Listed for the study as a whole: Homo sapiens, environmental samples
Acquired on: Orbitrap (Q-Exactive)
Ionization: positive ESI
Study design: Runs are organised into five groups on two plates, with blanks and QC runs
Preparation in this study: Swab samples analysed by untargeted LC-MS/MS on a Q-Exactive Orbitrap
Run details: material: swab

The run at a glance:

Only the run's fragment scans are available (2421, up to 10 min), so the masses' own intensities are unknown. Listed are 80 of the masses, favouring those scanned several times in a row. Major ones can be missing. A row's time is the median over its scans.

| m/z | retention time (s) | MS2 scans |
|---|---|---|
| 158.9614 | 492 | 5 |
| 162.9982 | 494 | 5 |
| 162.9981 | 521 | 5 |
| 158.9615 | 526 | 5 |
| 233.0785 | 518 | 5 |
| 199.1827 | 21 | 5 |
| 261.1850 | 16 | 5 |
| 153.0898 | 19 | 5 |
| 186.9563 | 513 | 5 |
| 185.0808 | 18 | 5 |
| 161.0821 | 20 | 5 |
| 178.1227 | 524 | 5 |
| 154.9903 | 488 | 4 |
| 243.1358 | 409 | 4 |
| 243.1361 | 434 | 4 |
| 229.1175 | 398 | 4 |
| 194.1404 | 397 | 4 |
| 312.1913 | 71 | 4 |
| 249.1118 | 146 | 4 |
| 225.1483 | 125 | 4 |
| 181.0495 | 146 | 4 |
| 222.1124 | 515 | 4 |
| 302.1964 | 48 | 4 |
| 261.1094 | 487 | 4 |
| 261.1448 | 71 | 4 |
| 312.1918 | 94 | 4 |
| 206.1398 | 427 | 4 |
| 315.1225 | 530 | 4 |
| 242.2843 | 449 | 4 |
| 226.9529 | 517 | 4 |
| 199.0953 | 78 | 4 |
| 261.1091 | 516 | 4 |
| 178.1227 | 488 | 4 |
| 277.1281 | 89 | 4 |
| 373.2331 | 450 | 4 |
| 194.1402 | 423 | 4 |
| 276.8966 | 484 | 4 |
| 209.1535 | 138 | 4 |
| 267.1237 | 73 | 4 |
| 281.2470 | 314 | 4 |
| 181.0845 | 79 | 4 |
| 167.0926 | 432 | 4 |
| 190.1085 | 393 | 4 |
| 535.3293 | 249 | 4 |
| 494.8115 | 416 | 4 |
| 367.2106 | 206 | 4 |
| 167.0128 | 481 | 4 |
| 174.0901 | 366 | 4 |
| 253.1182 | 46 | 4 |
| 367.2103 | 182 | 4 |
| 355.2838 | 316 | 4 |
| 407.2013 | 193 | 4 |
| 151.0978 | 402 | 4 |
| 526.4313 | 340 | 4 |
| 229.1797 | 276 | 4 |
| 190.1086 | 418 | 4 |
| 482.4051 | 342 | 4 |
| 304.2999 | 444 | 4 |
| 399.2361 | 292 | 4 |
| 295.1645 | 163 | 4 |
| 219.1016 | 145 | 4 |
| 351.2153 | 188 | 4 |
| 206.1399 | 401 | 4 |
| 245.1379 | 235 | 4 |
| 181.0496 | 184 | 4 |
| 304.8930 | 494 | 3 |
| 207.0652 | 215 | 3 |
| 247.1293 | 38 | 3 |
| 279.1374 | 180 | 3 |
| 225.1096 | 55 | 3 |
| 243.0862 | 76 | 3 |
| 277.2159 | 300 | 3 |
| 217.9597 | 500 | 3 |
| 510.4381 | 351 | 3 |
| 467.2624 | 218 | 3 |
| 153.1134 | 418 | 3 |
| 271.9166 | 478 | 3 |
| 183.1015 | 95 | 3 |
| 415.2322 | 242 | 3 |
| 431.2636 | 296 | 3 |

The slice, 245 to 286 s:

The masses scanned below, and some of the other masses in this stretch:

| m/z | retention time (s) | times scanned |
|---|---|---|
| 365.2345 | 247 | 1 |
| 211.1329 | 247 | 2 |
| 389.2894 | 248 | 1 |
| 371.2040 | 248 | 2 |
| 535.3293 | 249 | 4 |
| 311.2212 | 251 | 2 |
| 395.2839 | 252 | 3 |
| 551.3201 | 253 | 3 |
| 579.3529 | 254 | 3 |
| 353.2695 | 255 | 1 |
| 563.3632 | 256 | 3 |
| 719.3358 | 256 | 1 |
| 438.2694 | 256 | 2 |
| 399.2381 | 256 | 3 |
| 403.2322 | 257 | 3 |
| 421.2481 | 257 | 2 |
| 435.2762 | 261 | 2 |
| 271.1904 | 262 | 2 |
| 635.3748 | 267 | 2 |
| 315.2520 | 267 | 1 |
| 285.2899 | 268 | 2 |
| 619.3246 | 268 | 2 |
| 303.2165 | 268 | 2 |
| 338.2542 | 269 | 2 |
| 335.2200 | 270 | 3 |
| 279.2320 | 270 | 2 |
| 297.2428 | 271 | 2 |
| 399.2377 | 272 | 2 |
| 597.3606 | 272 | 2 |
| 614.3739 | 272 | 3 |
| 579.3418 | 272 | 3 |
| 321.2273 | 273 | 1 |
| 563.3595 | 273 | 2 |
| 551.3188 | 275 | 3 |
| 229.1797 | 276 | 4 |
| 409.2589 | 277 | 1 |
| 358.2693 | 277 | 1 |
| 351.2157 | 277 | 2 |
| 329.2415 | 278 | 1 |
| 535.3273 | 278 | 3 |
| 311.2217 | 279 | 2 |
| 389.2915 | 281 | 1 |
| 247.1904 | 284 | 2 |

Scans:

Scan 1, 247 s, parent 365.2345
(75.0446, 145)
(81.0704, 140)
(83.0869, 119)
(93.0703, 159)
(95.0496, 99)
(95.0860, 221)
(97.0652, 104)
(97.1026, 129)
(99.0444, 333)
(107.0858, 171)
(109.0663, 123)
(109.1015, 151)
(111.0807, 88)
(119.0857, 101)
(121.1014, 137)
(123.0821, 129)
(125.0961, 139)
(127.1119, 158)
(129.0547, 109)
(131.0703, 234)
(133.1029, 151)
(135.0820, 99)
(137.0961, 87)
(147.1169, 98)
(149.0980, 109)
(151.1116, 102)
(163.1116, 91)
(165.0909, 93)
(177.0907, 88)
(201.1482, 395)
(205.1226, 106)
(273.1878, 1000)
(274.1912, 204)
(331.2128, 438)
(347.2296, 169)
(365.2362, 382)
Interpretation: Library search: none. No formula scored well. Low-mass fragments fit 147.1169 C11H15+, 127.1119 C8H15O+, 121.1014 C9H13+, 119.0857 C9H11+, 111.0807 C7H11O+, 109.1015 C8H13+, 107.0858 C8H11+, 99.0444 C5H7O2+, 97.0652 C6H9O+, 95.0860 C7H11+, 95.0496 C6H7O+, 93.0703 C7H9+, 81.0704 C6H9+, 75.0446 C3H7O2+.

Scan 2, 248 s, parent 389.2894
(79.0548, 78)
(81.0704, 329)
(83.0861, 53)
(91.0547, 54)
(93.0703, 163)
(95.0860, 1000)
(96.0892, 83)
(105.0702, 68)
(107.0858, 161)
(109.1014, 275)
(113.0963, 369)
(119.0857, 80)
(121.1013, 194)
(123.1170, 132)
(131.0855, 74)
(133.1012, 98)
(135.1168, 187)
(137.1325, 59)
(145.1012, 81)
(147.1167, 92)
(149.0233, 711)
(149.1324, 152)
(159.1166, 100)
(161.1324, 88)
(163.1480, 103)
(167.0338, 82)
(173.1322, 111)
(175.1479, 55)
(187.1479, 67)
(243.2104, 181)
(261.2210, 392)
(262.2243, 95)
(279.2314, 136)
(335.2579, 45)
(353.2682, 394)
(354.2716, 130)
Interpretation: Composition C21H41O6+; not identified further. This ion alone may not settle the call.
Assigned peaks:
  79.0548 C6H7+
  81.0704 C6H9+
  83.0861 C6H11+
  91.0547 C7H7+
  93.0703 C7H9+
  95.0860 C7H11+
  105.0702 C8H9+
  107.0858 C8H11+
  109.1014 C8H13+
  113.0963 C7H13O+
  119.0857 C9H11+
  121.1013 C9H13+
  123.1170 C9H15+
  131.0855 C10H11+
  133.1012 C10H13+
  135.1168 C10H15+
  137.1325 C10H17+
  145.1012 C11H13+
  147.1167 C11H15+
  149.1324 C11H17+
  159.1166 C12H15+
  161.1324 C12H17+
  163.1480 C12H19+
  173.1322 C13H17+
  175.1479 C13H19+
  187.1479 C14H19+
  243.2104 C18H27+
  261.2210 C18H29O+
  279.2314 C18H31O2+
  335.2579 C21H35O3+
  353.2682 C21H37O4+

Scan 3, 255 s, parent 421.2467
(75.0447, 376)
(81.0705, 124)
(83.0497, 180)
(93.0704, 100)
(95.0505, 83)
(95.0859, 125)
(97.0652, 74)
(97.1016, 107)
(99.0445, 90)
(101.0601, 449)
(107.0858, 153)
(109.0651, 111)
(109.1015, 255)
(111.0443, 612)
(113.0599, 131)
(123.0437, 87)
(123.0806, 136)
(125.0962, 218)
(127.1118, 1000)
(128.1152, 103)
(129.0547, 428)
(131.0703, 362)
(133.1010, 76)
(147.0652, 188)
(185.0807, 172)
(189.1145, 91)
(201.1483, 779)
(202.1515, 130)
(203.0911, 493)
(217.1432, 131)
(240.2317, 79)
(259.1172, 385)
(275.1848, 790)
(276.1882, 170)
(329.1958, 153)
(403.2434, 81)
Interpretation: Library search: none. No formula scored well. Low-mass fragments fit 133.1010 C10H13+, 113.0599 C6H9O2+, 111.0443 C6H7O2+, 109.1015 C8H13+, 109.0651 C7H9O+, 107.0858 C8H11+, 101.0601 C5H9O2+, 99.0445 C5H7O2+, 97.1016 C7H13+, 97.0652 C6H9O+, 95.0859 C7H11+, 93.0704 C7H9+, 83.0497 C5H7O+, 81.0705 C6H9+, 75.0447 C3H7O2+.

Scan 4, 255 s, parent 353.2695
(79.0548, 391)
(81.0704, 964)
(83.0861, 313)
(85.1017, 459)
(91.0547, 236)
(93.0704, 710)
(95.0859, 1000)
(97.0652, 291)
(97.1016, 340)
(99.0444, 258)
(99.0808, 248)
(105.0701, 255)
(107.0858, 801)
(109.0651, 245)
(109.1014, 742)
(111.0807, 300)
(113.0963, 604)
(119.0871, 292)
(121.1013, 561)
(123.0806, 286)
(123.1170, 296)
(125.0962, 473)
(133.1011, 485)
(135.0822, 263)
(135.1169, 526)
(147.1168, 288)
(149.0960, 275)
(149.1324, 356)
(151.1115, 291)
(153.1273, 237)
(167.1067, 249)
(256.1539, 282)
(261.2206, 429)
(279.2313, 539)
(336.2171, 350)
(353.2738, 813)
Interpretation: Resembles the [M+H]+ spectrum of FA 18:2;O (m/z 297.2424); the precursor differs by +C3H4O. Formula C21H36O4, [M+H]+. The scaffold is a hypothesis.
Assigned peaks:
  79.0548 C6H7+
  81.0704 C6H9+
  83.0861 C6H11+
  85.1017 C6H13+
  91.0547 C7H7+
  93.0704 C7H9+
  95.0859 C7H11+
  97.0652 C6H9O+
  97.1016 C7H13+
  99.0808 C6H11O+
  105.0701 C8H9+
  107.0858 C8H11+
  109.1014 C8H13+
  111.0807 C7H11O+
  113.0963 C7H13O+
  121.1013 C9H13+
  123.1170 C9H15+
  133.1011 C10H13+
  135.1169 C10H15+
  147.1168 C11H15+
  149.0960 C10H13O+
  149.1324 C11H17+
  151.1115 C10H15O+
  153.1273 C10H17O+
  167.1067 C10H15O2+
  261.2206 C18H29O+
  279.2313 C18H31O2+

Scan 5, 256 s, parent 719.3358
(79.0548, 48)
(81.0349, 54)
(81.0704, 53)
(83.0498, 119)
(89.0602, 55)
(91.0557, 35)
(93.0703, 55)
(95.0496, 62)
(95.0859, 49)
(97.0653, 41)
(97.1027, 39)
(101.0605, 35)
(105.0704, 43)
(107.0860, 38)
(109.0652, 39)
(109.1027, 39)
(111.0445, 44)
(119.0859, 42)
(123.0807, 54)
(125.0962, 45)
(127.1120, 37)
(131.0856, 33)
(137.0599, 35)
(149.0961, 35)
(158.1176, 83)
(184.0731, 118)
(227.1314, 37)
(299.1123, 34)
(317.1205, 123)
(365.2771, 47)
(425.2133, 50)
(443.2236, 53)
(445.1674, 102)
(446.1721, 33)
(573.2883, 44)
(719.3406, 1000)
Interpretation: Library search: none. No formula scored well. Low-mass fragments fit 131.0856 C10H11+, 127.1120 C8H15O+, 119.0859 C9H11+, 111.0445 C6H7O2+, 109.0652 C7H9O+, 107.0860 C8H11+, 105.0704 C8H9+, 101.0605 C5H9O2+, 97.0653 C6H9O+, 95.0859 C7H11+, 95.0496 C6H7O+, 93.0703 C7H9+, 89.0602 C4H9O2+, 83.0498 C5H7O+, 81.0704 C6H9+, 79.0548 C6H7+. Often a marker: 89.0602 (polyethylene glycol unit); isomers are possible.

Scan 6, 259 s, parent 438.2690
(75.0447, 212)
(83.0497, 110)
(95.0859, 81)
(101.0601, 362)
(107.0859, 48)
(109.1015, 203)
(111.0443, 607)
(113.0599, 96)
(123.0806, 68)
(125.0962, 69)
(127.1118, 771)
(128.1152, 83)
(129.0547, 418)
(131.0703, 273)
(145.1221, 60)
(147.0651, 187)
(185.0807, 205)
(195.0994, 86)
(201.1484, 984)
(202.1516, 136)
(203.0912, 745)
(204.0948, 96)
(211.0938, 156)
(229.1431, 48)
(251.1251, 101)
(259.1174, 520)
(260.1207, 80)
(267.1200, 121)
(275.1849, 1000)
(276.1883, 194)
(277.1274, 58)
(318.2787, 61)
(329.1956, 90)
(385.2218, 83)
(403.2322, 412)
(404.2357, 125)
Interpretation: Likely formula C20H36O9 ([M+NH4]+, ion C20H40NO9+).
Assigned peaks:
  75.0447 C3H7O2+
  83.0497 C5H7O+
  95.0859 C7H11+
  101.0601 C5H9O2+
  107.0859 C8H11+
  109.1015 C8H13+
  111.0443 C6H7O2+
  113.0599 C6H9O2+
  127.1118 C8H15O+
  129.0547 C6H9O3+
  131.0703 C6H11O3+
  145.1221 C8H17O2+
  147.0651 C6H11O4+
  185.0807 C9H13O4+
  201.1484 C11H21O3+
  203.0912 C9H15O5+
  229.1431 C12H21O4+
  275.1849 C14H27O5+
  277.1274 C12H21O7+
  329.1956 C17H29O6+
  385.2218 C20H33O7+
  403.2322 C20H35O8+

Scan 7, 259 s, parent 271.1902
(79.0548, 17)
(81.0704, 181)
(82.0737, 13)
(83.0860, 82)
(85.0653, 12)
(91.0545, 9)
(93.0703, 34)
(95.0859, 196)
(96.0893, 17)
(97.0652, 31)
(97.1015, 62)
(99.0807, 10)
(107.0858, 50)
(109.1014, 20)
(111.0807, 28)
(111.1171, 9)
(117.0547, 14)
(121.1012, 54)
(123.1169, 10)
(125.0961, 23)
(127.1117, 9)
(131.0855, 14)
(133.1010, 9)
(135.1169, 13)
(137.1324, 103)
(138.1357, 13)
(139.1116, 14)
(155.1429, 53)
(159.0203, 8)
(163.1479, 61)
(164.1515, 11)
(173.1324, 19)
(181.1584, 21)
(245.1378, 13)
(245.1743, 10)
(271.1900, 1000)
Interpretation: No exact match. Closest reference: Brassylic acid, O=C(O)CCCCCCCCCCCC(=O)O ([M+H-H2O]+ 227.1642), shifted by +44.0262 (+C2H4O). Ion formula C15H27O4+. The scaffold is a hypothesis.
Assigned peaks:
  79.0548 C6H7+
  81.0704 C6H9+
  83.0860 C6H11+
  85.0653 C5H9O+
  91.0545 C7H7+
  93.0703 C7H9+
  95.0859 C7H11+
  97.0652 C6H9O+
  97.1015 C7H13+
  99.0807 C6H11O+
  107.0858 C8H11+
  109.1014 C8H13+
  111.0807 C7H11O+
  111.1171 C8H15+
  121.1012 C9H13+
  123.1169 C9H15+
  127.1117 C8H15O+
  131.0855 C10H11+
  135.1169 C10H15+
  137.1324 C10H17+
  139.1116 C9H15O+
  155.1429 C10H19O+
  163.1479 C12H19+
  173.1324 C13H17+
  181.1584 C12H21O+
  271.1900 C15H27O4+ (precursor)

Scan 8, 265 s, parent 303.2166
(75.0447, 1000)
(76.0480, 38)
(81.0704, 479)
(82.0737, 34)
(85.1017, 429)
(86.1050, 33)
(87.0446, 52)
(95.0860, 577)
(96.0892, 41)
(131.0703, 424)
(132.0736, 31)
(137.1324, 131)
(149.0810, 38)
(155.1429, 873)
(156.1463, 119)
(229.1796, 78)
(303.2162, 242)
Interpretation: Ion formula probably C16H31O5+.
Assigned peaks:
  75.0447 C3H7O2+
  81.0704 C6H9+
  85.1017 C6H13+
  87.0446 C4H7O2+
  95.0860 C7H11+
  131.0703 C6H11O3+
  137.1324 C10H17+
  155.1429 C10H19O+
  229.1796 C13H25O3+
  303.2162 C16H31O5+ (precursor)

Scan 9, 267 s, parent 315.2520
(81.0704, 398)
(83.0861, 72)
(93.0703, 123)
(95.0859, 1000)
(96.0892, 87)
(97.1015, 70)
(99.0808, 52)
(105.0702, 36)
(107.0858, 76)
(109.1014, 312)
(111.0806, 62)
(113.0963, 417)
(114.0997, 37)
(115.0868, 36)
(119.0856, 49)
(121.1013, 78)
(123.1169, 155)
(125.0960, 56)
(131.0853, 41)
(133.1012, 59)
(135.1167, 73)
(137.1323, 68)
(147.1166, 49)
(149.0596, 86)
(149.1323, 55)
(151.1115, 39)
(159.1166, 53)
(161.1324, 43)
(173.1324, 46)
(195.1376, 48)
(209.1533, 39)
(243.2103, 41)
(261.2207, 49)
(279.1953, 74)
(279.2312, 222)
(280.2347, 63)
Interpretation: Likely formula C18H34O4 ([M+H]+, ion C18H35O4+). Likely class: Fatty Acyls.
Assigned peaks:
  81.0704 C6H9+
  83.0861 C6H11+
  93.0703 C7H9+
  95.0859 C7H11+
  97.1015 C7H13+
  99.0808 C6H11O+
  107.0858 C8H11+
  109.1014 C8H13+
  111.0806 C7H11O+
  113.0963 C7H13O+
  119.0856 C9H11+
  121.1013 C9H13+
  123.1169 C9H15+
  131.0853 C10H11+
  133.1012 C10H13+
  135.1167 C10H15+
  137.1323 C10H17+
  147.1166 C11H15+
  149.1323 C11H17+
  159.1166 C12H15+
  161.1324 C12H17+
  173.1324 C13H17+
  243.2103 C18H27+
  261.2207 C18H29O+
  279.2312 C18H31O2+

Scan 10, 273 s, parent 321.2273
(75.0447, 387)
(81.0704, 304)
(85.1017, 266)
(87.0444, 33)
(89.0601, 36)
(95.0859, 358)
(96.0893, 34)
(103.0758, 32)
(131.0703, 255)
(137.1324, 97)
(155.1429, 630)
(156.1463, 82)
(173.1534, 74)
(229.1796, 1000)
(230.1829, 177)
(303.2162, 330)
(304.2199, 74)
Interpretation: [M+H]+ of C16H32O6; best candidate, uncertain: [3-(2,3-dihydroxypropoxy)-2-hydroxypropyl] decanoate, CCCCCCCCCC(=O)OCC(O)COCC(O)CO. Likely class: Glycerolipids.
Assigned peaks:
  75.0447 C3H7O2+
  81.0704 C6H9+
  85.1017 C6H13+
  95.0859 C7H11+
  131.0703 C6H11O3+
  137.1324 C10H17+
  155.1429 C10H19O+
  173.1534 C10H21O2+
  229.1796 C13H25O3+
  303.2162 C16H31O5+
Possible structures for C16H32O6 [M+H]+ (probability):
  [3-(2,3-dihydroxypropoxy)-2-hydroxypropyl] decanoate, CCCCCCCCCC(=O)OCC(O)COCC(O)CO, p=52%
  [2-(2,3-dihydroxypropoxy)-3-hydroxypropyl] decanoate, CCCCCCCCCC(=O)OCC(CO)OCC(O)CO, p=6%
  other, p=42%

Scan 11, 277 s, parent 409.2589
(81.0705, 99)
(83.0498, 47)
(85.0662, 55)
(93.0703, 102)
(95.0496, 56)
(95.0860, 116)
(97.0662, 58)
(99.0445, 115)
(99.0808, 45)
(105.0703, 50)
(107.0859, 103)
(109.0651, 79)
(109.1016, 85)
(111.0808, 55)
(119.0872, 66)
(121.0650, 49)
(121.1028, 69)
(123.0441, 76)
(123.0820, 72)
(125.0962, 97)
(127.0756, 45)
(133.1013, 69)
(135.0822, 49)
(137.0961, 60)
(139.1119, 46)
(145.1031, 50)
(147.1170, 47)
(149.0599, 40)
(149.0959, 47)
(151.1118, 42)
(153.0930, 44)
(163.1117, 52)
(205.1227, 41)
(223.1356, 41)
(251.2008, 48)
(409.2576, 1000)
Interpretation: C23H37O6+ fits the precursor's mass; [M+H]+ of C23H36O6. Structure not assigned.
Assigned peaks:
  81.0705 C6H9+
  83.0498 C5H7O+
  93.0703 C7H9+
  95.0496 C6H7O+
  95.0860 C7H11+
  99.0445 C5H7O2+
  99.0808 C6H11O+
  105.0703 C8H9+
  107.0859 C8H11+
  109.0651 C7H9O+
  109.1016 C8H13+
  111.0808 C7H11O+
  121.0650 C8H9O+
  123.0441 C7H7O2+
  127.0756 C7H11O2+
  133.1013 C10H13+
  137.0961 C9H13O+
  139.1119 C9H15O+
  147.1170 C11H15+
  149.0599 C9H9O2+
  149.0959 C10H13O+
  151.1118 C10H15O+
  163.1117 C11H15O+
  205.1227 C13H17O2+
  251.2008 C16H27O2+
  409.2576 C23H37O6+ (precursor)

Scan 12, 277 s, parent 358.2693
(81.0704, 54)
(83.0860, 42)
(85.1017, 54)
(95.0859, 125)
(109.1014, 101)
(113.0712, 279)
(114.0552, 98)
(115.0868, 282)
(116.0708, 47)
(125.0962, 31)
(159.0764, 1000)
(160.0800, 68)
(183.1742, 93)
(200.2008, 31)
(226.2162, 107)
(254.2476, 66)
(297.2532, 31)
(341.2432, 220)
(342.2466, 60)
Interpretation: C18H35N3O4, seen as [M+H]+. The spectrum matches Citrulline-C12:0, C(CCCNC(N)=O)(NC(=O)CCCCCCCCCCC)C(=O)O (MSI level 2). Branching and double-bond position are not determined by this spectrum.
Assigned peaks:
  81.0704 C6H9+
  83.0860 C6H11+
  85.1017 C6H13+
  95.0859 C7H11+
  109.1014 C8H13+
  113.0712 C5H9N2O+
  114.0552 C5H8NO2+
  115.0868 C5H11N2O+
  116.0708 C5H10NO2+
  159.0764 C6H11N2O3+
  183.1742 C12H23O+
  200.2008 C12H26NO+
  254.2476 C16H32NO+
  297.2532 C17H33N2O2+
  341.2432 C18H33N2O4+

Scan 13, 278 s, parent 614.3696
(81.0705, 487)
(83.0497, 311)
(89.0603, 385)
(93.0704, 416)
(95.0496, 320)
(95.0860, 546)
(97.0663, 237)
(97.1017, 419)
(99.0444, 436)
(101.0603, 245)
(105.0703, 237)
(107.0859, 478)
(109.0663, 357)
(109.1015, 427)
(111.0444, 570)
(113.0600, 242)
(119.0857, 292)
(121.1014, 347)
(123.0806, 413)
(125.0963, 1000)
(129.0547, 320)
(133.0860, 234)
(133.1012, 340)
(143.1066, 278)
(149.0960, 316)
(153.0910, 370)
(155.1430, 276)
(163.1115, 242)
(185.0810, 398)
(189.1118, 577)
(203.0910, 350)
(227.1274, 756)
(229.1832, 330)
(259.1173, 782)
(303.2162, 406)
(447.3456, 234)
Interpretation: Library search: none. Tentative formulas, best first: C35H52NO8+ 0.44. Low-mass fragments fit 133.1012 C10H13+, 121.1014 C9H13+, 119.0857 C9H11+, 113.0600 C6H9O2+, 111.0444 C6H7O2+, 109.1015 C8H13+, 107.0859 C8H11+, 105.0703 C8H9+, 101.0603 C5H9O2+, 99.0444 C5H7O2+, 97.1017 C7H13+, 95.0860 C7H11+, 95.0496 C6H7O+, 93.0704 C7H9+, 89.0603 C4H9O2+, 83.0497 C5H7O+, 81.0705 C6H9+. Often a marker: 89.0603 (polyethylene glycol unit); isomers are possible.

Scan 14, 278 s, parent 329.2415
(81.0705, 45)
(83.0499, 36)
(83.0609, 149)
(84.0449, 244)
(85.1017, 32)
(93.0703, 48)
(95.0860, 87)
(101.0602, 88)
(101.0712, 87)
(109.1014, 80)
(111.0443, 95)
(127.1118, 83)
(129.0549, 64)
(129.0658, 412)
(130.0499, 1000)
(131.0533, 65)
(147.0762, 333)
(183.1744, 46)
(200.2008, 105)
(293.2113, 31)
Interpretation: C17H32N2O4, [M+H]+, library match (level 2). SMILES N(C(=O)CCCCCCCCCCC)C(CCC(N)=O)C(=O)O Chain isomers are possible.
Assigned peaks:
  81.0705 C6H9+
  83.0609 C4H7N2+
  84.0449 C4H6NO+
  85.1017 C6H13+
  93.0703 C7H9+
  95.0860 C7H11+
  101.0712 C4H9N2O+
  109.1014 C8H13+
  129.0658 C5H9N2O2+
  130.0499 C5H8NO3+
  147.0762 C5H11N2O3+
  183.1744 C12H23O+
  200.2008 C12H26NO+

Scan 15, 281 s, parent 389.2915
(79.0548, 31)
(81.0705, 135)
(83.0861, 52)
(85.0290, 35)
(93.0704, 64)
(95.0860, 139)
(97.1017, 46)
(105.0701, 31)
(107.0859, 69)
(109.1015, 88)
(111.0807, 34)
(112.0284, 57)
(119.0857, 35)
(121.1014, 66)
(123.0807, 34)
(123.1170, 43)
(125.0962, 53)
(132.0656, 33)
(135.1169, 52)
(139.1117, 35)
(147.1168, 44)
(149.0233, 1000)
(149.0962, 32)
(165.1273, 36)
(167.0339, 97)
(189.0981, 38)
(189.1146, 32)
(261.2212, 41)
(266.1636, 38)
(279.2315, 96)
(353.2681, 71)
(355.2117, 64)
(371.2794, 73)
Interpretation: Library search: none. No formula scored well. Low-mass fragments fit 135.1169 C10H15+, 121.1014 C9H13+, 109.1015 C8H13+, 107.0859 C8H11+, 95.0860 C7H11+, 93.0704 C7H9+, 83.0861 C6H11+, 81.0705 C6H9+.

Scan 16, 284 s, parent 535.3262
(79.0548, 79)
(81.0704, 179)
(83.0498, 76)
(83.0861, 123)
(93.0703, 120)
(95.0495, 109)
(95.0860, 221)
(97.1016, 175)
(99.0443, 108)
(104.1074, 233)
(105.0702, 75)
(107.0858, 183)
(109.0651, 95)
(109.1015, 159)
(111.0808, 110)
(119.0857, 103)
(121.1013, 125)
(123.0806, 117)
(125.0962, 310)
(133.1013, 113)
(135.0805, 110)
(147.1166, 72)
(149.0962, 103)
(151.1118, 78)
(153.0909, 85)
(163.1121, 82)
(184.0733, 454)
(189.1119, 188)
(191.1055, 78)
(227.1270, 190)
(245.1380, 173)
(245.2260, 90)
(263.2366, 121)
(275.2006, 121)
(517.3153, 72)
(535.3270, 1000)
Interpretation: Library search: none. No formula scored well. Losses from the precursor: H2O to 517.3153. Low-mass fragments fit 163.1121 C11H15O+, 147.1166 C11H15+, 133.1013 C10H13+, 121.1013 C9H13+, 119.0857 C9H11+, 111.0808 C7H11O+, 109.1015 C8H13+, 109.0651 C7H9O+, 107.0858 C8H11+, 105.0702 C8H9+, 104.1074 C5H14NO+, 99.0443 C5H7O2+, 97.1016 C7H13+, 95.0860 C7H11+, 95.0495 C6H7O+, 93.0703 C7H9+, 83.0861 C6H11+, 83.0498 C5H7O+, 81.0704 C6H9+, 79.0548 C6H7+. Often a marker: 104.1074 (choline); isomers are possible.

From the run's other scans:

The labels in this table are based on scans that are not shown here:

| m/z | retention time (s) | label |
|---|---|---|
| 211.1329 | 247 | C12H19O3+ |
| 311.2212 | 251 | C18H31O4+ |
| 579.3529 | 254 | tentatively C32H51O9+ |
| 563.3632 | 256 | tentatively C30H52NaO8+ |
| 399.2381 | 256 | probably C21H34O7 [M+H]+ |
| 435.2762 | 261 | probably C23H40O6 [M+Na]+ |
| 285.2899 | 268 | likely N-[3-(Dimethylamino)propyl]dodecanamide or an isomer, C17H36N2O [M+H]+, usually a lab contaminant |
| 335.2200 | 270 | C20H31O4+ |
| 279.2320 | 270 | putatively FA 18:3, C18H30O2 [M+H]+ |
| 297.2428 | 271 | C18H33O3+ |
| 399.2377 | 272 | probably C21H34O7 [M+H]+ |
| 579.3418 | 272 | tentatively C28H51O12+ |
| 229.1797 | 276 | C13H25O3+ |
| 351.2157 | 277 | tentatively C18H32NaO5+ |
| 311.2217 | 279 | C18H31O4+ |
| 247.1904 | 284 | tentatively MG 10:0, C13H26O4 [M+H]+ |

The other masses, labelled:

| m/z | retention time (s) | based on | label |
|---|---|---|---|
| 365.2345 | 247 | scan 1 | not assigned |
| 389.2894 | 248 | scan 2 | probably C21H41O6+ |
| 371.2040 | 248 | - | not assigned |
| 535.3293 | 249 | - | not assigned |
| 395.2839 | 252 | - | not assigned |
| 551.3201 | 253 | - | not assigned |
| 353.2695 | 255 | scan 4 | probably C21H36O4 [M+H]+ |
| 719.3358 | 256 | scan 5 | not assigned |
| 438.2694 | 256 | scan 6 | probably C20H36O9 [M+NH4]+ |
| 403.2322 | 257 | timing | probably [M+H-H2O]+ of the molecule that gives 438.2694 (C20H36O9) |
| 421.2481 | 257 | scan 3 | not assigned |
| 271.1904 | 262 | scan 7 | C15H27O4+ |
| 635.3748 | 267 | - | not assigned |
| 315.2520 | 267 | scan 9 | probably C18H34O4 [M+H]+ |
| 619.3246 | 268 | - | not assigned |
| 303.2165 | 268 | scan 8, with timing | probably [M+H-H2O]+ of the molecule that gives 321.2273 (C16H32O6) |
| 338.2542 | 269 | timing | probably [M+NH4]+ of the molecule that gives 321.2273 (C16H32O6) |
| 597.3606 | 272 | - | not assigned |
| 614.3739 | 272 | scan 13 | not assigned |
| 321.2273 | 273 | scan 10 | tentatively [3-(2,3-dihydroxypropoxy)-2-hydroxypropyl] decanoate, C16H32O6 [M+H]+ |
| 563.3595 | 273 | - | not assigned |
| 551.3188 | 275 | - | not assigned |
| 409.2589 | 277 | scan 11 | probably C23H36O6 [M+H]+ |
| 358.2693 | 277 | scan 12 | putatively Citrulline-C12:0 or an isomer, C18H35N3O4 [M+H]+ |
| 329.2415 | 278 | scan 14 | putatively CCCCCCCCCCCC(=O)NC(CCC(N)=O)C(=O)O or an isomer, C17H32N2O4 [M+H]+ |
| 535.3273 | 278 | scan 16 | not assigned |
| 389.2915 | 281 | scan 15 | not assigned |

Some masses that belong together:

- At 256 s, 2 masses probably come from one molecule, C20H36O9: 438.2694 [M+NH4]+ and 403.2322 [M+H-H2O]+.
- At 273 s, 3 masses probably come from one molecule, tentatively [3-(2,3-dihydroxypropoxy)-2-hydroxypropyl] decanoate (C16H32O6): 321.2273 [M+H]+, 338.2542 [M+NH4]+ and 303.2165 [M+H-H2O]+.